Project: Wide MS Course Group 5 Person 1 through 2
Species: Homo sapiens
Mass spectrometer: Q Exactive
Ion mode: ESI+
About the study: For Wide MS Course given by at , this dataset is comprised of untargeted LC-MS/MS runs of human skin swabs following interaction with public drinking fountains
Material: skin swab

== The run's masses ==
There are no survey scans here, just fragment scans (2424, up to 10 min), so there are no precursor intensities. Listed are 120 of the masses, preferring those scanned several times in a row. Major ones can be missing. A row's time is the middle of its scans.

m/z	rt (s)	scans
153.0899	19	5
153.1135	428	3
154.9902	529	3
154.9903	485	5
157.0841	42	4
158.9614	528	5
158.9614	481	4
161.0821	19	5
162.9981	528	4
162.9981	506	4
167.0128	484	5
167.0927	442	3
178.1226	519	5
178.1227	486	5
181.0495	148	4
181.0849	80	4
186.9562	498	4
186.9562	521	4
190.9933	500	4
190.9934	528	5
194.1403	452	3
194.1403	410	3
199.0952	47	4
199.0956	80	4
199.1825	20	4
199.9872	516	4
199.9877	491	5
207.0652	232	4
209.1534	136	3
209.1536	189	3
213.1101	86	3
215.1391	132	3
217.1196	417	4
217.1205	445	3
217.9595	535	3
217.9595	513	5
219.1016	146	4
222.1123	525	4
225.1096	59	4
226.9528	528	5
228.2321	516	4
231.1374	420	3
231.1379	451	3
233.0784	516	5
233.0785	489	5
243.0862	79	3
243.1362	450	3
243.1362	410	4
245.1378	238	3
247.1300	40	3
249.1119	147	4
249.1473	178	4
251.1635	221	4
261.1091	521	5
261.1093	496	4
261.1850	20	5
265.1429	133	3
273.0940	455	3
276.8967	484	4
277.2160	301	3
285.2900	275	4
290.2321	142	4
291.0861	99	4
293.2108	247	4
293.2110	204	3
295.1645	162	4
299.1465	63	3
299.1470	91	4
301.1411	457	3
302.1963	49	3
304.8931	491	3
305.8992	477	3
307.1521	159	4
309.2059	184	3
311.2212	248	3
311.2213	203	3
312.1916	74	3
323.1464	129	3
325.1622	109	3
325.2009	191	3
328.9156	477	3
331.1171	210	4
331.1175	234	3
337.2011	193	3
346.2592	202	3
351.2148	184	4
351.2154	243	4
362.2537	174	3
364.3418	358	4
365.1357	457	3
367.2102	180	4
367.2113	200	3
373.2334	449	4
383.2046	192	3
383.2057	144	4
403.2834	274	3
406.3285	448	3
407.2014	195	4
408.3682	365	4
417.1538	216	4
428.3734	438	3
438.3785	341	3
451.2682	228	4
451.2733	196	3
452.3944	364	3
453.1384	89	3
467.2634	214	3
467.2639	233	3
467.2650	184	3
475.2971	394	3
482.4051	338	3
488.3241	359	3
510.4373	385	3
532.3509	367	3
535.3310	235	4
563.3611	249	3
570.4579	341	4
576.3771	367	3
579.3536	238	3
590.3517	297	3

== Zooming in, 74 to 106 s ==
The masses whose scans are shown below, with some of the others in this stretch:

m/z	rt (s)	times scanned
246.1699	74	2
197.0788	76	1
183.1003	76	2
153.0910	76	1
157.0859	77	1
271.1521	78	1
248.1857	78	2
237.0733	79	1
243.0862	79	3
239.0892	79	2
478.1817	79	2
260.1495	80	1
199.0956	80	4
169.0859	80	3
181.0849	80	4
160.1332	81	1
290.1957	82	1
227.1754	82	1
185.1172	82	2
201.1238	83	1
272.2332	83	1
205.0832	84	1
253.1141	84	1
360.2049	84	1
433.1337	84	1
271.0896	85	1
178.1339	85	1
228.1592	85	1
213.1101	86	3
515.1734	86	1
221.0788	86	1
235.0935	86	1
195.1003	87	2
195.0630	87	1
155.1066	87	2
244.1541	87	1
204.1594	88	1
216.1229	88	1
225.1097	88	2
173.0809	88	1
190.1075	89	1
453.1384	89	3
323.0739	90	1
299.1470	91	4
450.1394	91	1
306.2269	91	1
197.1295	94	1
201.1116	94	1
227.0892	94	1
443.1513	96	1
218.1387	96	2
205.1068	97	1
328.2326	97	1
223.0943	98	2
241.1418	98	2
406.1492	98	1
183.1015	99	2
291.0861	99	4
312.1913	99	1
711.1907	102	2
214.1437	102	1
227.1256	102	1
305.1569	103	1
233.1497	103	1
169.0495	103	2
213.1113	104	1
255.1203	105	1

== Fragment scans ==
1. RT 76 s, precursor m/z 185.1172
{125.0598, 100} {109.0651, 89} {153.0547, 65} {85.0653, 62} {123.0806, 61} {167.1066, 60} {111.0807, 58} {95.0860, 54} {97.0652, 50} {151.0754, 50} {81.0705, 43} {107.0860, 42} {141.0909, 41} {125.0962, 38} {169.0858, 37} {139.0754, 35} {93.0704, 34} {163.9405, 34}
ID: Likely formula C10H16O3 ([M+H]+, ion C10H17O3+). (p = 0.85).
Annotated peaks:
81.0705: C6H9+
85.0653: C5H9O+
93.0704: C7H9+ loss of C3H8O3
95.0860: C7H11+ loss of C3H6O3
97.0652: C6H9O+ loss of C4H8O2
107.0860: C8H11+ loss of C2H6O3
109.0651: C7H9O+ loss of C3H8O2
111.0807: C7H11O+ loss of C3H6O2
125.0598: C7H9O2+ loss of C3H8O
125.0962: C8H13O+ loss of C2H4O2
139.0754: C8H11O2+ loss of C2H6O
141.0909: C8H13O2+ loss of C2H4O
151.0754: C9H11O2+
167.1066: C10H15O2+ loss of H2O
169.0858: C9H13O3+ loss of CH4

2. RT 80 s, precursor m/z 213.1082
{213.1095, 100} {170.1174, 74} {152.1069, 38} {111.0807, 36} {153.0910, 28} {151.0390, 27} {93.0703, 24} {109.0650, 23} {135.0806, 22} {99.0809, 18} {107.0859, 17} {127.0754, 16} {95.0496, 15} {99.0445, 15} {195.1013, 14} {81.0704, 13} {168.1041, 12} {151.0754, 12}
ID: No confident match or formula.

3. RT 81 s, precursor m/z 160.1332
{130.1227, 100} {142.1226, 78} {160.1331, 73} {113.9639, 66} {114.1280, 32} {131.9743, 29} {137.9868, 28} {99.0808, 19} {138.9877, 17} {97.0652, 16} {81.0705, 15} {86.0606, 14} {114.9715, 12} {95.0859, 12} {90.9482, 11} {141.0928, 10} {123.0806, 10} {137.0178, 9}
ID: Composition C8H18NO2+; not identified further. (p = 0.99).
Annotated peaks:
81.0705: C6H9+
86.0606: C4H8NO+ loss of C4H10O
95.0859: C7H11+
97.0652: C6H9O+
99.0808: C6H11O+ loss of C2H7NO
114.1280: C7H16N+ loss of CH2O2
130.1227: C7H16NO+ loss of CH2O
142.1226: C8H16NO+ loss of H2O
160.1331: C8H18NO2+ (precursor)

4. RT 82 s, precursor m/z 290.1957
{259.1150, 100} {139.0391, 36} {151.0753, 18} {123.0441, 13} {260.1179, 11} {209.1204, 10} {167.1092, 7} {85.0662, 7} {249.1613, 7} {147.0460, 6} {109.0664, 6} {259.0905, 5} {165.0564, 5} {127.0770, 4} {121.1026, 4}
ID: Not annotated.

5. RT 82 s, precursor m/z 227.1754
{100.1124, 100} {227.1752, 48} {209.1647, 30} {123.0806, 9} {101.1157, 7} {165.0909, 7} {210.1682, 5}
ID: Composition C12H23N2O2+; not identified further. (p = 0.98).
Annotated peaks:
100.1124: C6H14N+
209.1647: C12H21N2O+ loss of H2O
227.1752: C12H23N2O2+ (precursor)

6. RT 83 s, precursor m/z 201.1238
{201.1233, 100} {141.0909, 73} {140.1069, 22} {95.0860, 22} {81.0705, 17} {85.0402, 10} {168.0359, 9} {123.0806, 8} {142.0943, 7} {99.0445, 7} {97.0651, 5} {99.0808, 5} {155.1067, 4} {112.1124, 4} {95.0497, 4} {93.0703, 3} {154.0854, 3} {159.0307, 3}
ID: Likely formula C9H16N2O3 ([M+H]+, ion C9H17N2O3+). (p = 0.70).
Annotated peaks:
81.0705: C6H9+
85.0402: C3H5N2O+
93.0703: C7H9+
95.0497: C6H7O+
95.0860: C7H11+
97.0651: C6H9O+
99.0445: C5H7O2+
99.0808: C6H11O+
112.1124: C7H14N+ loss of C2H3NO3
140.1069: C8H14NO+ loss of CH3NO2
141.0909: C8H13O2+ loss of CH4N2O
154.0854: C8H12NO2+ loss of CH5NO
201.1233: C9H17N2O3+ (precursor)

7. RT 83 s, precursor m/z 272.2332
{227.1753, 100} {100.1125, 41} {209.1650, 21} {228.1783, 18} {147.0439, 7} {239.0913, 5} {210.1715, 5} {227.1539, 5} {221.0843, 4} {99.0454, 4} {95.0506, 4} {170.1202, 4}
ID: Precursor loses C2H7N to 227.1753. Small ions: 100.1125 C6H14N+. Tentative formulas, best first: C14H30N3O2+, score 0.15.

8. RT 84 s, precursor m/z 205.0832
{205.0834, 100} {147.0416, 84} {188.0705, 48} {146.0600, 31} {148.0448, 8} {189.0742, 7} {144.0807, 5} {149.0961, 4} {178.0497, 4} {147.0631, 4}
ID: Ion formula probably C10H14NaO3+. (p = 0.58).
Annotated peaks:
147.0416: C7H8NaO2+ loss of C3H6O
205.0834: C10H14NaO3+ (precursor)

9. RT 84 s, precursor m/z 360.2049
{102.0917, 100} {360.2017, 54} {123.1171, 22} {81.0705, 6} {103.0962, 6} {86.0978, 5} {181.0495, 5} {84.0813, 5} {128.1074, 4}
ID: Small ions: 123.1171 C9H15+, 102.0917 C5H12NO+, 81.0705 C6H9+. Tentative formulas, best first: C16H31N3O4P+, score 0.25.

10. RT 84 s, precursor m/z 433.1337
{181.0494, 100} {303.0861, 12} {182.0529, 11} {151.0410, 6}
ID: Composition C18H25O12+; not identified further. (p = 0.97).
Annotated peaks:
181.0494: C9H9O4+
303.0861: C16H15O6+

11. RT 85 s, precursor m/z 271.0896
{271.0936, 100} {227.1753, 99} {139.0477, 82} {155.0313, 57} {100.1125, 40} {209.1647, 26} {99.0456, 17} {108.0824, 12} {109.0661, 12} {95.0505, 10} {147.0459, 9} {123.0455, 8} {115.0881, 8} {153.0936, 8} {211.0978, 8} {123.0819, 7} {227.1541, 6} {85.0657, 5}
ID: Precursor loses C5H8O4 to 139.0477.

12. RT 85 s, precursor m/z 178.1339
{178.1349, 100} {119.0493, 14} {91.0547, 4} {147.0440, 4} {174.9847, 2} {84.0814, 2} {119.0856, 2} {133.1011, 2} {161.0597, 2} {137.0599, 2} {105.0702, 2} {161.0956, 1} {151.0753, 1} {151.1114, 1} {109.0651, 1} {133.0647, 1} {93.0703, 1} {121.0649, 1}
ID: Ion formula probably C10H16N3+. This spectrum alone may not be enough to confirm it.

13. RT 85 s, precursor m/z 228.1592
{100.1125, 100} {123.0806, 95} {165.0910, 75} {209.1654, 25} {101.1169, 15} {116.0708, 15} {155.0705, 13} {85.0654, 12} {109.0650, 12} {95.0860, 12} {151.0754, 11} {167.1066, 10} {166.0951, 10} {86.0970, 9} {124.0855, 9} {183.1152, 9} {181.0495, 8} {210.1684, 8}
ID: Composition C12H22NO3+; not identified further. (p = 0.99).
Annotated peaks:
85.0654: C5H9O+
86.0970: C5H12N+
95.0860: C7H11+
100.1125: C6H14N+
109.0650: C7H9O+
116.0708: C5H10NO2+
151.0754: C9H11O2+
155.0705: C8H11O3+ loss of C4H11N
165.0910: C10H13O2+
167.1066: C10H15O2+ loss of C2H7NO

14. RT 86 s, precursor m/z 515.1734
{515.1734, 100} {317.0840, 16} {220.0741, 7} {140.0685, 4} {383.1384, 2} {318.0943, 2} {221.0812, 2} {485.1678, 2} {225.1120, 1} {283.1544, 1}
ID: Likely formula C21H32O13 ([M+Na]+, ion C21H32NaO13+). A better scan would help confirm this. (p = 0.78).
Annotated peaks:
220.0741: C12H12O4+•
221.0812: C12H13O4+
225.1120: C12H17O4+
283.1544: C15H23O5+
317.0840: C11H18NaO9+
318.0943: C13H18O9+•
515.1734: C21H32NaO13+ (precursor)

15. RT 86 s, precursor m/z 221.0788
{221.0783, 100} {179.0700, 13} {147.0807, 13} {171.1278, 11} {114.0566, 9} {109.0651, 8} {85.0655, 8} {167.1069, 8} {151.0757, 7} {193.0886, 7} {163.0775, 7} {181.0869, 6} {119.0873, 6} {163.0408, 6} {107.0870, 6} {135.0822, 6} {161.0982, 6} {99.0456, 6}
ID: Composition C10H14NaO4+; not identified further. This ion alone may not settle the call.

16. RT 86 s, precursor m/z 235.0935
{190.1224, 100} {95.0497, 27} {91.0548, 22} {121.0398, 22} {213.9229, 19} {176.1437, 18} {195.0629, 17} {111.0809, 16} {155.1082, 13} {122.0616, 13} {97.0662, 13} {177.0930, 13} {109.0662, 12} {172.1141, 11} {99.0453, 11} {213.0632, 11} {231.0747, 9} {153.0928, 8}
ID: Small ions: 111.0809 C7H11O+, 95.0497 C6H7O+, 91.0548 C7H7+.

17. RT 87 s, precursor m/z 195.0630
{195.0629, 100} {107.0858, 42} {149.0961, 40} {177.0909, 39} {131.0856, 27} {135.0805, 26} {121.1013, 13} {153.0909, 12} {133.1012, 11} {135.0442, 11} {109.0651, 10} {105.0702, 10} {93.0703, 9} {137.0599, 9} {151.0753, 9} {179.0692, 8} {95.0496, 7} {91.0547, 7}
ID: Ion formula probably C8H12NaO4+. A better scan would help confirm this.

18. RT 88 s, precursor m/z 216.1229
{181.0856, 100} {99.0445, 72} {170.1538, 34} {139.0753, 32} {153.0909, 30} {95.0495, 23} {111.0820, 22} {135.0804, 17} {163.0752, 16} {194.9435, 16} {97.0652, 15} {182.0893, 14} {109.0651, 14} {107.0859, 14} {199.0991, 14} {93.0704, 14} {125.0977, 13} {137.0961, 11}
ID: Composition C10H18NO4+; not identified further. Possibly formed in the source. (p = 1.00).
Annotated peaks:
93.0704: C7H9+
95.0495: C6H7O+
97.0652: C6H9O+
99.0445: C5H7O2+
107.0859: C8H11+
109.0651: C7H9O+
135.0804: C9H11O+
137.0961: C9H13O+ loss of CH5NO3
139.0753: C8H11O2+ loss of C2H7NO2
153.0909: C9H13O2+ loss of CH5NO2
163.0752: C10H11O2+ loss of 2 H2O + NH3
181.0856: C10H13O3+ loss of H2O + NH3

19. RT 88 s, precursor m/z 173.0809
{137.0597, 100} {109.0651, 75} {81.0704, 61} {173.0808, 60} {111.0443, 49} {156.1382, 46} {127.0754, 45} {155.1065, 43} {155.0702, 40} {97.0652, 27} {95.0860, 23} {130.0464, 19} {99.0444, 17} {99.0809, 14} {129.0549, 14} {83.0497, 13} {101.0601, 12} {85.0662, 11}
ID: Composition C8H13O4+; not identified further. (p = 1.00).
Annotated peaks:
81.0704: C6H9+ loss of C2H4O4
83.0497: C5H7O+ loss of C3H6O3
95.0860: C7H11+ loss of CH2O4
97.0652: C6H9O+ loss of C2H4O3
99.0444: C5H7O2+ loss of C3H6O2
99.0809: C6H11O+ loss of C2H2O3
101.0601: C5H9O2+ loss of C3H4O2
109.0651: C7H9O+ loss of CH2O2 + H2O
111.0443: C6H7O2+ loss of C2H6O2
127.0754: C7H11O2+ loss of CH2O2
129.0549: C6H9O3+ loss of C2H4O
137.0597: C8H9O2+ loss of 2 H2O
155.0702: C8H11O3+ loss of H2O
173.0808: C8H13O4+ (precursor)

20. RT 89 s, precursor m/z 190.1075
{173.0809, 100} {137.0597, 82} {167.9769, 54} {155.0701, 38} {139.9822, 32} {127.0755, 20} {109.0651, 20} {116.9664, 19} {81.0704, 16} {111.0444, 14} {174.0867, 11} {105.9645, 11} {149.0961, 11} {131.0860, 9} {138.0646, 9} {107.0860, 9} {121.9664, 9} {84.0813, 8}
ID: Likely formula C8H12O4 ([M+NH4]+, ion C8H16NO4+). (p = 0.96).
Annotated peaks:
81.0704: C6H9+
109.0651: C7H9O+
111.0444: C6H7O2+
127.0755: C7H11O2+ loss of CH5NO2
137.0597: C8H9O2+ loss of 2 H2O + NH3
155.0701: C8H11O3+ loss of H2O + NH3
173.0809: C8H13O4+ loss of NH3

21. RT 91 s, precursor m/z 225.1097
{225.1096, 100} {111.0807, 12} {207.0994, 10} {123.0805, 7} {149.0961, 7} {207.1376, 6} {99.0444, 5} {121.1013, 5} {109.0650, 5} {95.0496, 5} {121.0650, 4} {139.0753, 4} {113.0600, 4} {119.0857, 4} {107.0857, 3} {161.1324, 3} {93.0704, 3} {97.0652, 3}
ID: Ion formula probably C10H18NaO4+. A better scan would help confirm this. (p = 0.73).
Annotated peaks:
93.0704: C7H9+
95.0496: C6H7O+
97.0652: C6H9O+
99.0444: C5H7O2+
107.0857: C8H11+
109.0650: C7H9O+
111.0807: C7H11O+
113.0600: C6H9O2+
119.0857: C9H11+
121.0650: C8H9O+
121.1013: C9H13+
139.0753: C8H11O2+
149.0961: C10H13O+
207.0994: C10H16NaO3+ loss of H2O
225.1096: C10H18NaO4+ (precursor)

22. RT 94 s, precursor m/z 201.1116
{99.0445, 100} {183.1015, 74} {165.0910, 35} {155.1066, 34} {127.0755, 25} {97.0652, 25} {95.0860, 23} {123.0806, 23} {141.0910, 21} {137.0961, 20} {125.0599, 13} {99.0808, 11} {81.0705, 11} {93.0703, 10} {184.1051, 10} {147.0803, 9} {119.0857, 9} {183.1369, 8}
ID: Likely formula C10H16O4 ([M+H]+, ion C10H17O4+). (p = 0.90).
Annotated peaks:
81.0705: C6H9+
93.0703: C7H9+
95.0860: C7H11+
97.0652: C6H9O+
99.0445: C5H7O2+
99.0808: C6H11O+
119.0857: C9H11+
125.0599: C7H9O2+ loss of C3H8O2
127.0755: C7H11O2+ loss of C3H6O2
137.0961: C9H13O+ loss of CH2O2 + H2O
141.0910: C8H13O2+ loss of C2H4O2
147.0803: C10H11O+ loss of 3 H2O
155.1066: C9H15O2+ loss of CH2O2
165.0910: C10H13O2+ loss of 2 H2O
183.1015: C10H15O3+ loss of H2O
Possible structures for C10H16O4 [M+H]+ (probability):
6,9-dioxo-decanoic acid, CC(=O)CCC(=O)CCCCC(=O)O, p=31%
not listed, p=69%

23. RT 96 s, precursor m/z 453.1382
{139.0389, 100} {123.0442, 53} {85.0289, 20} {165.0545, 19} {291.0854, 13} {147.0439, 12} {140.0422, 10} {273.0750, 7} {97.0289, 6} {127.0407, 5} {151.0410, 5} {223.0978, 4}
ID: Likely formula C21H24O11 ([M+H]+, ion C21H25O11+). (p = 0.98).
Annotated peaks:
85.0289: C4H5O2+
97.0289: C5H5O2+
123.0442: C7H7O2+
139.0389: C7H7O3+
147.0439: C9H7O2+
165.0545: C9H9O3+
273.0750: C15H13O5+
291.0854: C15H15O6+
Possible structures for C21H24O11 [M+H]+ (probability):
Catechin 7-O-glucopyranoside, OCC1OC(Oc2cc(O)c3c(c2)OC(c2ccc(O)c(O)c2)C(O)C3)C(O)C(O)C1O, p=50%
Catechin-5-O-glucoside, OCC1OC(Oc2cc(O)cc3c2CC(O)C(c2ccc(O)c(O)c2)O3)C(O)C(O)C1O, p=17%
Catechin 4'-O-glucopyranoside, OCC1OC(Oc2ccc(C3Oc4cc(O)cc(O)c4CC3O)cc2O)C(O)C(O)C1O, p=7%
Catechin 3'-glucoside, OCC1OC(Oc2cc(C3Oc4cc(O)cc(O)c4CC3O)ccc2O)C(O)C(O)C1O, p=5%
not listed, p=21%

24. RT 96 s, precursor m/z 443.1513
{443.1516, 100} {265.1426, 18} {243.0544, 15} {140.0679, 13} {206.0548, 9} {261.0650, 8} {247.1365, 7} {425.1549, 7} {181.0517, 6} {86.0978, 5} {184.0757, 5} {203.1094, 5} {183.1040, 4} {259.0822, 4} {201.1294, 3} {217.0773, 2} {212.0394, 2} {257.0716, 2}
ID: No annotation.

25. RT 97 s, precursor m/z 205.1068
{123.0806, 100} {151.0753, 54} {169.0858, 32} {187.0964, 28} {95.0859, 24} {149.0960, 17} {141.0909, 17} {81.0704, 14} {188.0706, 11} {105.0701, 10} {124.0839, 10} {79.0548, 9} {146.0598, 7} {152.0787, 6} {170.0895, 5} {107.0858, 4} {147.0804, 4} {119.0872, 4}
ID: Likely formula C9H16O5 ([M+H]+, ion C9H17O5+). (p = 0.99).
Annotated peaks:
79.0548: C6H7+
81.0704: C6H9+
95.0859: C7H11+
105.0701: C8H9+
107.0858: C8H11+
141.0909: C8H13O2+ loss of CH2O2 + H2O
151.0753: C9H11O2+ loss of 3 H2O
169.0858: C9H13O3+ loss of 2 H2O
187.0964: C9H15O4+ loss of H2O

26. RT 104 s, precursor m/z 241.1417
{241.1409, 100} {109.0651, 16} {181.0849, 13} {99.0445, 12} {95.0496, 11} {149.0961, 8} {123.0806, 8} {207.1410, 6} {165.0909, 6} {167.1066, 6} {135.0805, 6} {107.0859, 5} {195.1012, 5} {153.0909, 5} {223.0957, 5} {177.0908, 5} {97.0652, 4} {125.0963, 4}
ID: Precursor loses C2H6O to 195.1012. Small ions: 149.0961 C10H13O+, 135.0805 C9H11O+, 125.0963 C8H13O+.

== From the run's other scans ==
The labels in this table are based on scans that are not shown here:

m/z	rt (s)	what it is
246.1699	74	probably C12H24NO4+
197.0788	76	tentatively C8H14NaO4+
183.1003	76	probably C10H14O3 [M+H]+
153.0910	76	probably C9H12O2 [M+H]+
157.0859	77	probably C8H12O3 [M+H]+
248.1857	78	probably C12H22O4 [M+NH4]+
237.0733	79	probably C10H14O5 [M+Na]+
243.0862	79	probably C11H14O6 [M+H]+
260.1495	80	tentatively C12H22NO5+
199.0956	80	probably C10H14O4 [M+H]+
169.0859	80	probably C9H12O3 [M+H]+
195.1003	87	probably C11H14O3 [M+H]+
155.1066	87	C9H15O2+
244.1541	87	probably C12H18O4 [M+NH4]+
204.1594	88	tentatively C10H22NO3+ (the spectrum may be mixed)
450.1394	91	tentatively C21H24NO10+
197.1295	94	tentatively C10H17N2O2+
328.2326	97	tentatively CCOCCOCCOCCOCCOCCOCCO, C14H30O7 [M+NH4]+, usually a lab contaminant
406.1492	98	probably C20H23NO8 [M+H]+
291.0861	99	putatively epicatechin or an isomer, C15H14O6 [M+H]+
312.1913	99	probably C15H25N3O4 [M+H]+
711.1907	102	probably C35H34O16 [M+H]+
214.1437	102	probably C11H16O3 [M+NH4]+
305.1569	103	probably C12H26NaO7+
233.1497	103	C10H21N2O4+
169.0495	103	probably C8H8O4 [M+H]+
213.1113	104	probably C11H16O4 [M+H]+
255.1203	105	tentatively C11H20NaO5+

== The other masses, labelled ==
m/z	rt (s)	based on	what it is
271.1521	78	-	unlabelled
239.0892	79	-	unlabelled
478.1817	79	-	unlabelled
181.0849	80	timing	probably [M+H-H2O]+ of the molecule that gives 199.0956 (C10H14O4)
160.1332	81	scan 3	C8H18NO2+
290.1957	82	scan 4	unlabelled
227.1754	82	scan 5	C12H23N2O2+
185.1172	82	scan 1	probably C10H16O3 [M+H]+
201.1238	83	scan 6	probably C9H16N2O3 [M+H]+
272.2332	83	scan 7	unlabelled
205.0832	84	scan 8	tentatively C10H14NaO3+
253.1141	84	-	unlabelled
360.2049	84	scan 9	unlabelled
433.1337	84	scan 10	C18H25O12+
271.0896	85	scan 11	unlabelled
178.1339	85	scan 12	tentatively C10H16N3+
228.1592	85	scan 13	C12H22NO3+
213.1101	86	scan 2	unlabelled
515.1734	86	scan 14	probably C21H32O13 [M+Na]+
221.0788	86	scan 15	probably C10H14NaO4+
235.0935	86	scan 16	unlabelled
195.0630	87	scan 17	tentatively C8H12NaO4+
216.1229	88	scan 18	C10H18NO4+
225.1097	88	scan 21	tentatively C10H18NaO4+
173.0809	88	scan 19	C8H13O4+
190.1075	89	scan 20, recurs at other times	probably C8H12O4 [M+NH4]+ (perhaps background, or a peak's tail)
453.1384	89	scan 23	probably C21H24O11 [M+H]+
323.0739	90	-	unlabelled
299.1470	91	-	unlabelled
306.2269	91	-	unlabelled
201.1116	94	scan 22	probably C10H16O4 [M+H]+
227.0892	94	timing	probably [M+Na]+ of the molecule that gives 205.1068 (C9H16O5)
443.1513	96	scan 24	unlabelled
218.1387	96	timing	probably [M+NH4]+ of the molecule that gives 201.1116 (C10H16O4)
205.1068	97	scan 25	probably C9H16O5 [M+H]+
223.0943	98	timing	probably [M+Na]+ of the molecule that gives 201.1116 (C10H16O4)
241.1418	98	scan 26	unlabelled
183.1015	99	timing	probably [M+H-H2O]+ of the molecule that gives 201.1116 (C10H16O4)
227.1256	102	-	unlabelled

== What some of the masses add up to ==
- At 80 s, 2 masses probably come from one molecule, C10H14O4: 199.0956 [M+H]+ and 181.0849 [M+H-H2O]+.
- At 94 s, 4 masses probably come from one molecule, C10H16O4: 201.1116 [M+H]+, 223.0943 [M+Na]+, 218.1387 [M+NH4]+ and 183.1015 [M+H-H2O]+.
- At 97 s, 2 masses probably come from one molecule, C9H16O5: 205.1068 [M+H]+ and 227.0892 [M+Na]+.